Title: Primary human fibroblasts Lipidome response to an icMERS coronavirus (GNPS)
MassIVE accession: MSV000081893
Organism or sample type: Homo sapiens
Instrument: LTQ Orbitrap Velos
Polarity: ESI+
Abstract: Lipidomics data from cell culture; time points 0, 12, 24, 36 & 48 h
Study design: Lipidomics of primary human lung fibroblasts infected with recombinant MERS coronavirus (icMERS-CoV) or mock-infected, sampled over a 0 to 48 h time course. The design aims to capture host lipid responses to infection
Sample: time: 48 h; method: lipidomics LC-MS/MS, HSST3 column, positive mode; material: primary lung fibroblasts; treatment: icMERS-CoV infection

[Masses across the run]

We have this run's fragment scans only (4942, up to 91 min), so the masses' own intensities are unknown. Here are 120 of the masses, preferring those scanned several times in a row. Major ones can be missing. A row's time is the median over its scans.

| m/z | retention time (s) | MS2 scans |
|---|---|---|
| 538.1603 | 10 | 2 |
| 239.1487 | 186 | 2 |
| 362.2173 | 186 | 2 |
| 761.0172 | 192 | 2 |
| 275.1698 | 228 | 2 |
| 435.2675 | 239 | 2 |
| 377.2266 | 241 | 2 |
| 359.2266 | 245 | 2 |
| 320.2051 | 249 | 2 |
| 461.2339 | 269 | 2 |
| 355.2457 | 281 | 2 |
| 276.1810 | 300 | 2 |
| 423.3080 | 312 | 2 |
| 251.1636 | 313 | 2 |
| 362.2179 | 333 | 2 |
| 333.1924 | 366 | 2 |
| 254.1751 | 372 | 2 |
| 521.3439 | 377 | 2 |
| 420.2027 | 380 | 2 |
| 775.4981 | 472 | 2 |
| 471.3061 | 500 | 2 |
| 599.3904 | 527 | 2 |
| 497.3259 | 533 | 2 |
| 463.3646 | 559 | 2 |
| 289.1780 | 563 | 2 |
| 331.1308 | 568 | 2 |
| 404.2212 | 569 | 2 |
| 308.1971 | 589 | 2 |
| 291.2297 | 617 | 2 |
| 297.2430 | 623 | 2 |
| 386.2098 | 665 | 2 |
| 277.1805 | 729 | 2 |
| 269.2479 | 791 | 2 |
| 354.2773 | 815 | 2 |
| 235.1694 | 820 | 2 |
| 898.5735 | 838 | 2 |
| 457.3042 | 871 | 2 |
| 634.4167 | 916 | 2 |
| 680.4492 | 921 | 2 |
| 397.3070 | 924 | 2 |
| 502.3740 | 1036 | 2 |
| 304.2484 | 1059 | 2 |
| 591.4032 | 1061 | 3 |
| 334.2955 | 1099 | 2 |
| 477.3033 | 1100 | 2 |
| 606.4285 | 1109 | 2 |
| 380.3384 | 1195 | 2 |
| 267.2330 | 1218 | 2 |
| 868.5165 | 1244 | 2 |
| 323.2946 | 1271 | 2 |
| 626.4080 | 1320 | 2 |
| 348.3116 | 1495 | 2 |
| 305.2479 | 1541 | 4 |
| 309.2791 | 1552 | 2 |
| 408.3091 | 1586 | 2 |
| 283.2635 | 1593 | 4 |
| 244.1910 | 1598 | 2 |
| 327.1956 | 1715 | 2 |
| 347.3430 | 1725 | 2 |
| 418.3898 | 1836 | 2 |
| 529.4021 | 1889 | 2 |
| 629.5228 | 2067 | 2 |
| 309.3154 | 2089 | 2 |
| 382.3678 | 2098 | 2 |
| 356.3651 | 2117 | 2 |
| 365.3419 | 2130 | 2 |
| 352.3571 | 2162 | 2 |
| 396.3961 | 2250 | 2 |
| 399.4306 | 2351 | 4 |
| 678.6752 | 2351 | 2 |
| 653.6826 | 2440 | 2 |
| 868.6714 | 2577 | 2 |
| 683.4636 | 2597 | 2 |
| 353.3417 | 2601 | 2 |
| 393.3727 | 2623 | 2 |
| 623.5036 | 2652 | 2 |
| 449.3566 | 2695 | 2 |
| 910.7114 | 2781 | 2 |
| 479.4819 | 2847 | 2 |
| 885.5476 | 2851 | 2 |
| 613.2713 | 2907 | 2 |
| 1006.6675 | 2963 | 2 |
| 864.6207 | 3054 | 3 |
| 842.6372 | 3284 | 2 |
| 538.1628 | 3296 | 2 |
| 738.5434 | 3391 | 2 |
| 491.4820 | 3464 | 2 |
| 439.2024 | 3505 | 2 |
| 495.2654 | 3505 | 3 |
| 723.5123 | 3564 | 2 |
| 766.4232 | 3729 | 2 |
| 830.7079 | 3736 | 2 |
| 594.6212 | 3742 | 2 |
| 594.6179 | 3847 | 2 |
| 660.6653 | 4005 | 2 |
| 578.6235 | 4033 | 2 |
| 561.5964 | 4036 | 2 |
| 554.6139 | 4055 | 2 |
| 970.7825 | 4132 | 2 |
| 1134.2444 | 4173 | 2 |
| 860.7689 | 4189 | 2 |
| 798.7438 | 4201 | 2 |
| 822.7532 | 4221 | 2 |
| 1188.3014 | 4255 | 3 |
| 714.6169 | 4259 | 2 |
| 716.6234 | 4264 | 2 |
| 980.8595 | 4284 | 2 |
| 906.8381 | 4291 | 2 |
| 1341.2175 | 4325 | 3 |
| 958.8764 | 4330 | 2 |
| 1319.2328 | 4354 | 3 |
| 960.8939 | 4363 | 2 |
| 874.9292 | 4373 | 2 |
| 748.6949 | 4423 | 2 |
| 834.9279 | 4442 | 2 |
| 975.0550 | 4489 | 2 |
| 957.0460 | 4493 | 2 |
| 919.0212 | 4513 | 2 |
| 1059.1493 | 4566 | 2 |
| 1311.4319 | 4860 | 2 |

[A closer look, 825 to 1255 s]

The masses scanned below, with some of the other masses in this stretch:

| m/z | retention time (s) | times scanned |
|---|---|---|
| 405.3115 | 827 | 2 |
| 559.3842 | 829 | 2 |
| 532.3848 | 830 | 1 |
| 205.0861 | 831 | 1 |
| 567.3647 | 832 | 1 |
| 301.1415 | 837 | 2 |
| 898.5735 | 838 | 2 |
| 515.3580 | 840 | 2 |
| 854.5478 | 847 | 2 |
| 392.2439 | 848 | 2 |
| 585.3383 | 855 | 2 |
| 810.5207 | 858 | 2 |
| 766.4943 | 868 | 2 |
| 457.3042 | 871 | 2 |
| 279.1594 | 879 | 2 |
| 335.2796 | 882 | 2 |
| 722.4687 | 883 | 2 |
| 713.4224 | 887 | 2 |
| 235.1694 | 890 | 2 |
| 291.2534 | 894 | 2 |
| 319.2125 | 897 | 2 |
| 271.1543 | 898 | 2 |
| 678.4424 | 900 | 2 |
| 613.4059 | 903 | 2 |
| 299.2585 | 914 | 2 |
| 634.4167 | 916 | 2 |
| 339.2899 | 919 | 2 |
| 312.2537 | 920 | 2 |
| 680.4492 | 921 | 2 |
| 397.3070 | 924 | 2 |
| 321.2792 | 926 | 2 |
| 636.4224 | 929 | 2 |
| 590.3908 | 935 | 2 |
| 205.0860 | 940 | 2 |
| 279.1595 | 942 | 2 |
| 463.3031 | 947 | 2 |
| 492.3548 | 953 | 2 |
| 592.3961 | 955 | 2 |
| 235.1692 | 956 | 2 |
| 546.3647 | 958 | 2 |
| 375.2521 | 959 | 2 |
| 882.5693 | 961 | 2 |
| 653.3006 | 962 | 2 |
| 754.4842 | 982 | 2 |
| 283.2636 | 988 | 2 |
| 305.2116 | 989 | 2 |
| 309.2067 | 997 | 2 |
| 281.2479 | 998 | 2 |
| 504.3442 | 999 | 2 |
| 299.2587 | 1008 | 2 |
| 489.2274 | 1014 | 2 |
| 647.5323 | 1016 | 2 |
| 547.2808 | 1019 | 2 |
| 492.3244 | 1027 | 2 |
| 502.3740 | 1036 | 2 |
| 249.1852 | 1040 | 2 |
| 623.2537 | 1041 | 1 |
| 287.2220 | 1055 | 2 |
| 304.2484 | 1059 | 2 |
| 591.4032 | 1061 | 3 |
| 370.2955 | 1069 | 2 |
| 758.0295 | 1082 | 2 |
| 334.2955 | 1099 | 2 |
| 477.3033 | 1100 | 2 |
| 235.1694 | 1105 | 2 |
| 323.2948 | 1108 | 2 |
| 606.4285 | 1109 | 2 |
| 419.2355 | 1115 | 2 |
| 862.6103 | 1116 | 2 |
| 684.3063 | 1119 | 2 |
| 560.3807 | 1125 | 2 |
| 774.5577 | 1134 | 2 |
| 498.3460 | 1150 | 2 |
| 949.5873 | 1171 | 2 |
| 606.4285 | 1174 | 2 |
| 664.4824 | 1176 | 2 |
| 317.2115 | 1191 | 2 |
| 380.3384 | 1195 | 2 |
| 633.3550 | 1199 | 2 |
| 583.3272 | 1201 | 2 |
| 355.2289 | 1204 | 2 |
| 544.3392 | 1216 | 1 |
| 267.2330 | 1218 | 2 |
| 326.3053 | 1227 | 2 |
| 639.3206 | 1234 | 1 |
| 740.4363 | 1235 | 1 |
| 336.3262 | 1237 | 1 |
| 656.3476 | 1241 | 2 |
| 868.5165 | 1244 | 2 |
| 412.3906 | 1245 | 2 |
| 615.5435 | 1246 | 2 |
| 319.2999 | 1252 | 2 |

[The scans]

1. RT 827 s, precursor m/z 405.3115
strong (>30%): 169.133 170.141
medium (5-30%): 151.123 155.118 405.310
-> Formula candidates: C24H41N2O3+, score 0.87. Top candidate: [M+H]+ of C24H40N2O3. If C24H41N2O3+: fragment formulas: 169.133 C9H17N2O+, 155.118 C8H15N2O+, 151.123 C9H15N2+. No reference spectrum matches.

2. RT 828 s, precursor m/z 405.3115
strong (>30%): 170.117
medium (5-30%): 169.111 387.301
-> Precursor loses H2O to 387.301. Formula candidates: C24H41N2O3+, score 0.93. Top candidate: [M+H]+ of C24H40N2O3. If C24H41N2O3+: assigned ions: 387.301 C24H39N2O2+, 170.117 C9H16NO2+. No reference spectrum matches.

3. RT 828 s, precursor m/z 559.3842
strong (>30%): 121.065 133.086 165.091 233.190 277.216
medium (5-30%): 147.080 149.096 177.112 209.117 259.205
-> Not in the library, but it fragments like Nonoxynol-9 (CCCCCCCCCc1ccc(OCCOCCOCCOCCOCCOCCOCCOCCOCCO)cc1) offset by -58.0419 = -C3H6O. So [M+H]+ of C30H54O9. The scaffold is a hypothesis.
Peak assignments:
- 121.065: C8H9O+
- 133.086: C6H13O3+
- 147.080: C10H11O+
- 165.091: C10H13O2+
- 177.112: C8H17O4+
- 209.117: C12H17O3+
- 233.190: C16H25O+
- 277.216: C18H29O2+

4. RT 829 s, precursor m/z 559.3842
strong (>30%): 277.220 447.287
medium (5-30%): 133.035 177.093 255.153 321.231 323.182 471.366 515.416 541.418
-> Composition C30H55O9+; not identified further. A better scan would help confirm this. Some main peaks are unassigned, so the spectrum may be mixed.

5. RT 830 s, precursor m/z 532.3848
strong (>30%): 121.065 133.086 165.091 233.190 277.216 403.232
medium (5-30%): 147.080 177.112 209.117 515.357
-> Tentatively CC(C)(C)CC(C)(C)c1ccc(OCCOCCOCCOCCOCCOCCOCCO)cc1 or a related isomer (C28H50O8, [M+NH4]+). Estimated probability 0.52. Likely class: Benzene and substituted derivatives.
Peak assignments:
- 121.065: C8H9O+
- 147.080: C10H11O+
- 165.091: C10H13O2+
- 209.117: C12H17O3+
- 233.190: C16H25O+
- 277.216: C18H29O2+
- 403.232: C20H35O8+
- 515.357: C28H51O8+
Possible structures for C28H50O8 [M+NH4]+ (probability):
- CC(C)(C)CC(C)(C)c1ccc(OCCOCCOCCOCCOCCOCCOCCO)cc1: 0.43
- other: 0.57

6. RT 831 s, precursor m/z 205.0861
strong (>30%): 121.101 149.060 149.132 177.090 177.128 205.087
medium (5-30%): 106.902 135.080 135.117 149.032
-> Best ion formula, uncertain: C12H13O3+.

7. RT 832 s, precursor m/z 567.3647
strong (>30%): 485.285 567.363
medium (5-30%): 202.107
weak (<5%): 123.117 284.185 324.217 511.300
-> C30H51N2O8+; most likely C30H50N2O8 as [M+H]+. No structure assigned. Estimated probability 0.74.
Peak assignments:
- 123.117: C9H15+
- 202.107: C9H16NO4+
- 284.185: C15H26NO4+
- 324.217: C18H30NO4+
- 485.285: C24H41N2O8+
- 511.300: C26H43N2O8+
- 567.363: C30H51N2O8+ precursor

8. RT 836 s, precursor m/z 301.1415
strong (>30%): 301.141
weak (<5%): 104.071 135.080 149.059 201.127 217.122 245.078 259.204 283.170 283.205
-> C16H22NaO4+; most likely C16H22O4 as [M+Na]+. No structure assigned. Estimated probability 0.86.
Peak assignments:
- 135.080: C9H11O+
- 149.059: C9H9O2+
- 201.127: C14H17O+
- 217.122: C14H17O2+
- 245.078: C12H14NaO4+
- 301.141: C16H22NaO4+ precursor
Possible structures for C16H22O4 [M+Na]+ (probability):
- Dibutyl phthalate, CCCCOC(=O)c1ccccc1C(=O)OCCCC: 0.23
- Diisobutyl phthalate, CC(C)COC(=O)c1ccccc1C(=O)OCC(C)C: 0.04
- other: 0.73

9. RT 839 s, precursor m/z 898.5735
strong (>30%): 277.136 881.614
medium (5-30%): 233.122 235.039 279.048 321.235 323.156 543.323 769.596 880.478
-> Composition C44H84NO17+; not identified further. A better scan would help confirm this. Some main peaks are unassigned, so the spectrum may be mixed.

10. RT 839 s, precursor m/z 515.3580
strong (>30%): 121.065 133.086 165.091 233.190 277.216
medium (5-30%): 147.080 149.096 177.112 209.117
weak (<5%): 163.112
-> Tentatively CC(C)(C)CC(C)(C)c1ccc(OCCOCCOCCOCCOCCOCCOCCO)cc1 or a related isomer (C28H50O8, [M+H]+). Estimated probability 0.52. Likely class: Benzene and substituted derivatives.
Peak assignments:
- 121.065: C8H9O+
- 147.080: C10H11O+
- 149.096: C10H13O+
- 163.112: C11H15O+
- 165.091: C10H13O2+
- 209.117: C12H17O3+
- 233.190: C16H25O+
- 277.216: C18H29O2+
Possible structures for C28H50O8 [M+H]+ (probability):
- CC(C)(C)CC(C)(C)c1ccc(OCCOCCOCCOCCOCCOCCOCCO)cc1: 0.49
- CCCCCCCCc1ccc(OCCOCCOCCOCCOCCOCCOCCO)cc1: 0.03
- other: 0.48

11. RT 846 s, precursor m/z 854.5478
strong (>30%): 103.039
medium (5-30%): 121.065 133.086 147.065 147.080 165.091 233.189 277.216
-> Tentatively CCCCCCCCc1ccc(OCCOCCOCCOCCOCCOCCOCCOCCOCCOCCOCCOCCOCCOCC(=O)O)cc1 or a related isomer (C42H76O16, [M+NH4]+). Estimated probability 0.51.
Peak assignments:
- 103.039: C4H7O3+
- 121.065: C8H9O+
- 133.086: C6H13O3+
- 147.065: C6H11O4+
- 147.080: C10H11O+
- 165.091: C10H13O2+
- 233.189: C16H25O+
- 277.216: C18H29O2+

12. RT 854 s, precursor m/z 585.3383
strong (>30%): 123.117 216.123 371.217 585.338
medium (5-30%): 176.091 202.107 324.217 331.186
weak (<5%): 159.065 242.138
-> Small ions: 123.117 C9H15+. Formula candidates: C29H49N2O10+, score 0.09. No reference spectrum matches.

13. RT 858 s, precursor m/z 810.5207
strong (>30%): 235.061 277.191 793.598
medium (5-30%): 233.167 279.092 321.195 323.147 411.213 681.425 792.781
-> Composition C40H76NO15+; not identified further. A better scan would help confirm this.

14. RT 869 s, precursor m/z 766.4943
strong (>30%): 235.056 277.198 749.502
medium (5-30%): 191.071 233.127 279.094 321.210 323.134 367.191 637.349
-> Composition C38H72NO14+; not identified further. A better scan would help confirm this.

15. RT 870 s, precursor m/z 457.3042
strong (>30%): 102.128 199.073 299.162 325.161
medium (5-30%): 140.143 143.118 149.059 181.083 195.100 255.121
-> Small ions: 143.118 C7H15N2O+, 140.143 C9H18N+, 102.128 C6H16N+. No confident formula. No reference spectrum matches.

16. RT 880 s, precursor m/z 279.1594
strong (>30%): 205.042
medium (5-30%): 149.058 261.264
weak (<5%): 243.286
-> Composition C16H23O4+; not identified further. A better scan would help confirm this. Some main peaks are unassigned, so the spectrum may be mixed.

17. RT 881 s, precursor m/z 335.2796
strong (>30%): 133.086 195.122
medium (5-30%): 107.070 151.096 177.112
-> C18H39O5+; most likely C18H38O5 as [M+H]+. No structure assigned. Estimated probability 0.98. Likely class: Organooxygen compounds.
Peak assignments:
- 107.070: C4H11O3+
- 151.096: C6H15O4+
- 195.122: C8H19O5+
Possible structures for C18H38O5 [M+H]+ (probability):
- 2-[2-[2-(2-decoxyethoxy)ethoxy]ethoxy]ethanol, CCCCCCCCCCOCCOCCOCCOCCO: 0.51
- 2-[2-[2-[2-(8-methylnonoxy)ethoxy]ethoxy]ethoxy]ethanol, CC(C)CCCCCCCOCCOCCOCCOCCO: 0.05
- other: 0.44

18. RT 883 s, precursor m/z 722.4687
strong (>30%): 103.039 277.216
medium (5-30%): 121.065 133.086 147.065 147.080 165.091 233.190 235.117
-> Tentatively CCCCCCCCc1ccc(OCCOCCOCCOCCOCCOCCOCCOCCOCCOCCOCC(=O)O)cc1 or a related isomer (C36H64O13, [M+NH4]+). Estimated probability 0.51.
Peak assignments:
- 103.039: C4H7O3+
- 121.065: C8H9O+
- 133.086: C6H13O3+
- 147.065: C6H11O4+
- 147.080: C10H11O+
- 165.091: C10H13O2+
- 233.190: C16H25O+
- 235.117: C10H19O6+
- 277.216: C18H29O2+

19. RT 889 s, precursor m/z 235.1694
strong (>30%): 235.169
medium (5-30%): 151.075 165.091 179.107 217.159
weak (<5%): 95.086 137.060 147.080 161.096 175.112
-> C15H23O2+; most likely C15H22O2 as [M+H]+. No structure assigned. Estimated probability 0.98. Likely class: Organooxygen compounds.
Peak assignments:
- 95.086: C7H11+
- 137.060: C8H9O2+
- 147.080: C10H11O+
- 151.075: C9H11O2+
- 161.096: C11H13O+
- 165.091: C10H13O2+
- 175.112: C12H15O+
- 179.107: C11H15O2+
- 217.159: C15H21O+
- 235.169: C15H23O2+ precursor

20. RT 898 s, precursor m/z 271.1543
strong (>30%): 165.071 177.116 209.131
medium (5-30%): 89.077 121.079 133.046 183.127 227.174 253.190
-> Composition C14H23O5+; not identified further. A better scan would help confirm this. Some main peaks are unassigned, so the spectrum may be mixed.

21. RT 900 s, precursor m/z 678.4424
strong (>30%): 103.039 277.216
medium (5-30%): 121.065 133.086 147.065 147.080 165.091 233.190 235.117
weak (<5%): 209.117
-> C34H64NO12+; most likely C34H60O12 as [M+NH4]+. No structure assigned. Estimated probability 0.99.
Peak assignments:
- 103.039: C4H7O3+
- 121.065: C8H9O+
- 133.086: C6H13O3+
- 147.065: C6H11O4+
- 147.080: C10H11O+
- 165.091: C10H13O2+
- 209.117: C12H17O3+
- 233.190: C16H25O+
- 235.117: C10H19O6+
- 277.216: C18H29O2+
Possible structures for C34H60O12 [M+NH4]+ (probability):
- CC(C)(C)CC(C)(C)c1ccc(OCCOCCOCCOCCOCCOCCOCCOCCOCCOCC(=O)O)cc1 (in silico): 0.14
- CCCCCCCCc1ccc(OCCOCCOCCOCCOCCOCCOCCOCCOCCOCC(=O)O)cc1: 0.14
- other: 0.72

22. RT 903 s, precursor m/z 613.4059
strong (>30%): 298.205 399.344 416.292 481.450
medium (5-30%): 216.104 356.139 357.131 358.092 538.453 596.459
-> Best ion formula, uncertain: C32H57N2O9+. A better scan would help confirm this.

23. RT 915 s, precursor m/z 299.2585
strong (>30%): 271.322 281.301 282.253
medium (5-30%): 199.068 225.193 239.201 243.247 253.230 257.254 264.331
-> Best ion formula, uncertain: C18H35O3+. Some main peaks are unassigned, so the spectrum may be mixed.

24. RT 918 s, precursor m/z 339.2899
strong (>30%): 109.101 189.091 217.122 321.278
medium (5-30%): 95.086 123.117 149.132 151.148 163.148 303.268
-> Composition C21H39O3+; not identified further. Estimated probability 0.99.
Peak assignments:
- 95.086: C7H11+
- 109.101: C8H13+
- 123.117: C9H15+
- 149.132: C11H17+
- 151.148: C11H19+
- 163.148: C12H19+
- 303.268: C21H35O+
- 321.278: C21H37O2+

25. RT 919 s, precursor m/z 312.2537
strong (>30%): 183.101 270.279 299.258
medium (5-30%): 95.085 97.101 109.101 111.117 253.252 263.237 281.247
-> Best ion formula, uncertain: C18H34NO3+. A better scan would help confirm this.

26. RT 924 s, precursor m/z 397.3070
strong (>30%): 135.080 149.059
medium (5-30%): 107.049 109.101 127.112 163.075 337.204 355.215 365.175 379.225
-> Small ions: 109.101 C8H13+. Formula candidates: C25H42NaO2+, score 0.09. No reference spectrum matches.

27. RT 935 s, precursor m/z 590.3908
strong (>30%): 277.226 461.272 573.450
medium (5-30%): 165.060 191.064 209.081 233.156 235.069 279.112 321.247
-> Composition C30H56NO10+; not identified further. Estimated probability 0.97. Likely class: Benzene and substituted derivatives. A better scan would help confirm this.
Peak assignments:
- 209.081: C11H13O4+
- 279.112: C14H17NO5+•
- 461.272: C23H41O9+

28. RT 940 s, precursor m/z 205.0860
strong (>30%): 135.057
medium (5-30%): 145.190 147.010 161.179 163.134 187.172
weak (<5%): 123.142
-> Composition C12H13O3+; not identified further. A better scan would help confirm this. Some main peaks are unassigned, so the spectrum may be mixed.

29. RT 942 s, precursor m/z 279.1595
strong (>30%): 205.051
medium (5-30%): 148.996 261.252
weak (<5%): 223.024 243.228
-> Composition C16H23O4+; not identified further. A better scan would help confirm this. Some main peaks are unassigned, so the spectrum may be mixed.

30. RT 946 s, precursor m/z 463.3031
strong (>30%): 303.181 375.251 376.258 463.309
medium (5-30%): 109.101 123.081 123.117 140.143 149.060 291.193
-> Small ions: 140.143 C9H18N+, 123.117 C9H15+, 109.101 C8H13+. No confident formula. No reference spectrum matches.

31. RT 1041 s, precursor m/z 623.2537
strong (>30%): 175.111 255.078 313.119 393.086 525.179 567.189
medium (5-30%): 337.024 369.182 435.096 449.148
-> Precursor loses C4H8 to 567.189. No confident formula. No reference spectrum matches.

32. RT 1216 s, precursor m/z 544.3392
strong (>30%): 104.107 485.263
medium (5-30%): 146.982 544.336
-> Probably LPC 20:4, C28H50NO7P, as [M+H]+. Estimated probability 0.87.
Peak assignments:
- 104.107: C5H14NO+
- 485.263: C25H42O7P+
- 544.336: C28H51NO7P+ precursor

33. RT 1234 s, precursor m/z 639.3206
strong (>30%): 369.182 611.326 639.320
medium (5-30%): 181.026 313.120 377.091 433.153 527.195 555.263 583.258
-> Precursor loses CO to 611.326, C4H8 to 583.258. No confident formula. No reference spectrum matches.

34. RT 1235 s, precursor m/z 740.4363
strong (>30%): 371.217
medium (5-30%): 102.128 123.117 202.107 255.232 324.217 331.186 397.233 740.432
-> Small ions: 123.117 C9H15+, 102.128 C6H16N+. Formula candidates: C40H63NNaO10+, score 0.10. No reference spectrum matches.

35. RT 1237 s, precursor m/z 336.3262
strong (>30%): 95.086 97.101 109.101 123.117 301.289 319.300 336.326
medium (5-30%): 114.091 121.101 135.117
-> Tentatively the lipid FA 22:2 amide (C22H41NO, [M+H]+). Estimated probability 0.80.
Peak assignments:
- 95.086: C7H11+
- 97.101: C7H13+
- 109.101: C8H13+
- 114.091: C6H12NO+
- 121.101: C9H13+
- 123.117: C9H15+
- 135.117: C10H15+
- 301.289: C22H37+
- 319.300: C22H39O+
- 336.326: C22H42NO+ precursor

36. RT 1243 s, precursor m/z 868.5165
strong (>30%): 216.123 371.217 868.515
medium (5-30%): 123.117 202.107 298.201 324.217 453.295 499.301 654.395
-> Small ions: 123.117 C9H15+. No confident formula. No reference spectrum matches.

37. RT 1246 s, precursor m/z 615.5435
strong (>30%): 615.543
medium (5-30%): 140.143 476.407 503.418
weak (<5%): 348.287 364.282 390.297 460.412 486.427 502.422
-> Reads as inorganic or metal-containing ion. A better scan would help confirm this. Estimated probability 0.76.

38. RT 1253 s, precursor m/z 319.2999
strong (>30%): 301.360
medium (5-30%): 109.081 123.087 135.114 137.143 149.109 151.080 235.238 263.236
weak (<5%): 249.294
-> Composition C22H39O+; not identified further. A better scan would help confirm this. Some main peaks are unassigned, so the spectrum may be mixed.

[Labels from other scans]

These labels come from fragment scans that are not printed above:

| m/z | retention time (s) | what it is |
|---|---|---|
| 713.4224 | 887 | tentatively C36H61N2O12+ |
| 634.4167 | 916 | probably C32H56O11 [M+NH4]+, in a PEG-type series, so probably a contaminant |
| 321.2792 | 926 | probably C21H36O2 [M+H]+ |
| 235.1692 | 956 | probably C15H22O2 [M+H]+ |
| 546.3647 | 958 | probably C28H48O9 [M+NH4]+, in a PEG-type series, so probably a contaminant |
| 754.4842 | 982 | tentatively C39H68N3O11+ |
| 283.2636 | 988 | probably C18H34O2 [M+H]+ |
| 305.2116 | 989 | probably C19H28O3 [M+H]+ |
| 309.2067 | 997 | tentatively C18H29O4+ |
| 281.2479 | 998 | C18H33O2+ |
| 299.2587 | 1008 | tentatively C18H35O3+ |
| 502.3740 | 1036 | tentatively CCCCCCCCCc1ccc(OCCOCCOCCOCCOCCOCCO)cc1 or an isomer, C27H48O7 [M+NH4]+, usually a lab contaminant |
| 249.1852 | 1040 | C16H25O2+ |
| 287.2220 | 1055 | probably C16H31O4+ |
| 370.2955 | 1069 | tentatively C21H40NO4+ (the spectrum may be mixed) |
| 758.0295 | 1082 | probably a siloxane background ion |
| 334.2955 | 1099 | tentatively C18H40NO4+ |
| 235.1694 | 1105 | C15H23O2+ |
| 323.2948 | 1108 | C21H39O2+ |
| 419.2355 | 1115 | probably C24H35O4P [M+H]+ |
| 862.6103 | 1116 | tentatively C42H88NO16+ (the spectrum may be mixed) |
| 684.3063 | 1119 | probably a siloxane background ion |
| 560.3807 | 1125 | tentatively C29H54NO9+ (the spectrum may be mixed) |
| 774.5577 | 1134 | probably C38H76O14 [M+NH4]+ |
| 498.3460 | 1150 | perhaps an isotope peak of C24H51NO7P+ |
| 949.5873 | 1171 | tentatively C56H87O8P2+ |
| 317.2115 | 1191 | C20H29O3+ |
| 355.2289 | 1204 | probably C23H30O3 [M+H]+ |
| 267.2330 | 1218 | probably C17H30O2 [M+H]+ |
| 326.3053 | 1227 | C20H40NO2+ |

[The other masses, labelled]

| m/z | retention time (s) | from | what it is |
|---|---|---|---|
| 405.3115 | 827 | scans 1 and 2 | unknown |
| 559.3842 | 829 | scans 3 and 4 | probably C30H54O9 [M+H]+ |
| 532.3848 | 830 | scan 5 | tentatively CC(C)(C)CC(C)(C)c1ccc(OCCOCCOCCOCCOCCOCCOCCO)cc1 or an isomer, C28H50O8 [M+NH4]+, usually a lab contaminant |
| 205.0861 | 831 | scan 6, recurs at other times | tentatively C12H13O3+ (perhaps background, or a peak's tail) |
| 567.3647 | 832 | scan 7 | probably C30H50N2O8 [M+H]+ |
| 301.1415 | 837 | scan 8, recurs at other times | probably C16H22O4 [M+Na]+ (perhaps background, or a peak's tail) |
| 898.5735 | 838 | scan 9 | probably C44H84NO17+ (the spectrum may be mixed), in a PEG-type series, so probably a contaminant |
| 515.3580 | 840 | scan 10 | tentatively CC(C)(C)CC(C)(C)c1ccc(OCCOCCOCCOCCOCCOCCOCCO)cc1 or an isomer, C28H50O8 [M+H]+, usually a lab contaminant |
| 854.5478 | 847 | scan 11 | tentatively CCCCCCCCc1ccc(OCCOCCOCCOCCOCCOCCOCCOCCOCCOCCOCCOCCOCCOCC(=O)O)cc1 or an isomer, C42H76O16 [M+NH4]+, usually a lab contaminant |
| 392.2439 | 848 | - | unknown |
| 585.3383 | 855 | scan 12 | unknown |
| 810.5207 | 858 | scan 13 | probably C40H76NO15+, in a PEG-type series, so probably a contaminant |
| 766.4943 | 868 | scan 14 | probably C38H72NO14+, in a PEG-type series, so probably a contaminant |
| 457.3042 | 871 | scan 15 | unknown |
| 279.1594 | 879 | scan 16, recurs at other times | probably C16H23O4+ (the spectrum may be mixed) (perhaps background, or a peak's tail) |
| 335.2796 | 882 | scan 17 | probably C18H38O5 [M+H]+ |
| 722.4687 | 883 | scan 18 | tentatively CCCCCCCCc1ccc(OCCOCCOCCOCCOCCOCCOCCOCCOCCOCCOCC(=O)O)cc1 or an isomer, C36H64O13 [M+NH4]+, usually a lab contaminant |
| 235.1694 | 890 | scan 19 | probably C15H22O2 [M+H]+ |
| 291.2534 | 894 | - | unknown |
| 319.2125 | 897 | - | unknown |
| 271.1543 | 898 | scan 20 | probably C14H23O5+ (the spectrum may be mixed) |
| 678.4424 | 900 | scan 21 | probably C34H60O12 [M+NH4]+, in a PEG-type series, so probably a contaminant |
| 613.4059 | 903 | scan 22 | tentatively C32H57N2O9+ |
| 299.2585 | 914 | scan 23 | tentatively C18H35O3+ (the spectrum may be mixed) |
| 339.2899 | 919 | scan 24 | C21H39O3+ |
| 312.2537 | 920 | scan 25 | tentatively C18H34NO3+ |
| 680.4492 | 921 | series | probably a PEG-type polymer or detergent, in a series with steps of C2H4O |
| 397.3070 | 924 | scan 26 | unknown |
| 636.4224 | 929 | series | probably a PEG-type polymer or detergent, in a series with steps of C2H4O |
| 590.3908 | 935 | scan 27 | probably C30H56NO10+, in a PEG-type series, so probably a contaminant |
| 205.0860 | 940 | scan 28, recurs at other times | probably C12H13O3+ (the spectrum may be mixed) (perhaps background, or a peak's tail) |
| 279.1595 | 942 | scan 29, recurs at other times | probably C16H23O4+ (the spectrum may be mixed) (perhaps background, or a peak's tail) |
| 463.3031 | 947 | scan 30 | unknown |
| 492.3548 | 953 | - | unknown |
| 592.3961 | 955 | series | probably a PEG-type polymer or detergent, in a series with steps of C2H4O |
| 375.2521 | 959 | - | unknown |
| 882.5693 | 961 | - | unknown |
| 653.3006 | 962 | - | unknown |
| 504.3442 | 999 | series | probably a PEG-type polymer or detergent, in a series with steps of C2H4O |
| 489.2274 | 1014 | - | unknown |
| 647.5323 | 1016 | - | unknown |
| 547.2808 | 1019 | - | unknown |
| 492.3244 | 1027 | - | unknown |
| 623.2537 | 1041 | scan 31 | unknown |
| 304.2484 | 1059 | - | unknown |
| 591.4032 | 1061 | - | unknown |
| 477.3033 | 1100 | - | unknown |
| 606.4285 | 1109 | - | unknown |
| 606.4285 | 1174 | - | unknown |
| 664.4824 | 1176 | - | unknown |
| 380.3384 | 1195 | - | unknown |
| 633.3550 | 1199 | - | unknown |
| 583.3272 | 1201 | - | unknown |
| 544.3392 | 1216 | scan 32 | likely LPC 20:4, C28H50NO7P [M+H]+ |
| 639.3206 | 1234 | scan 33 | unknown |
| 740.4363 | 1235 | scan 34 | unknown |
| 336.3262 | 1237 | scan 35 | tentatively FA 22:2 amide, C22H41NO [M+H]+, usually a lab contaminant |
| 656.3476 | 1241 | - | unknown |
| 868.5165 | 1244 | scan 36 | unknown |
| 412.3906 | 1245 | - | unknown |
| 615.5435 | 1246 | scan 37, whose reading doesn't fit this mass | unknown |
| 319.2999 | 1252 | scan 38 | probably C22H39O+ (the spectrum may be mixed) |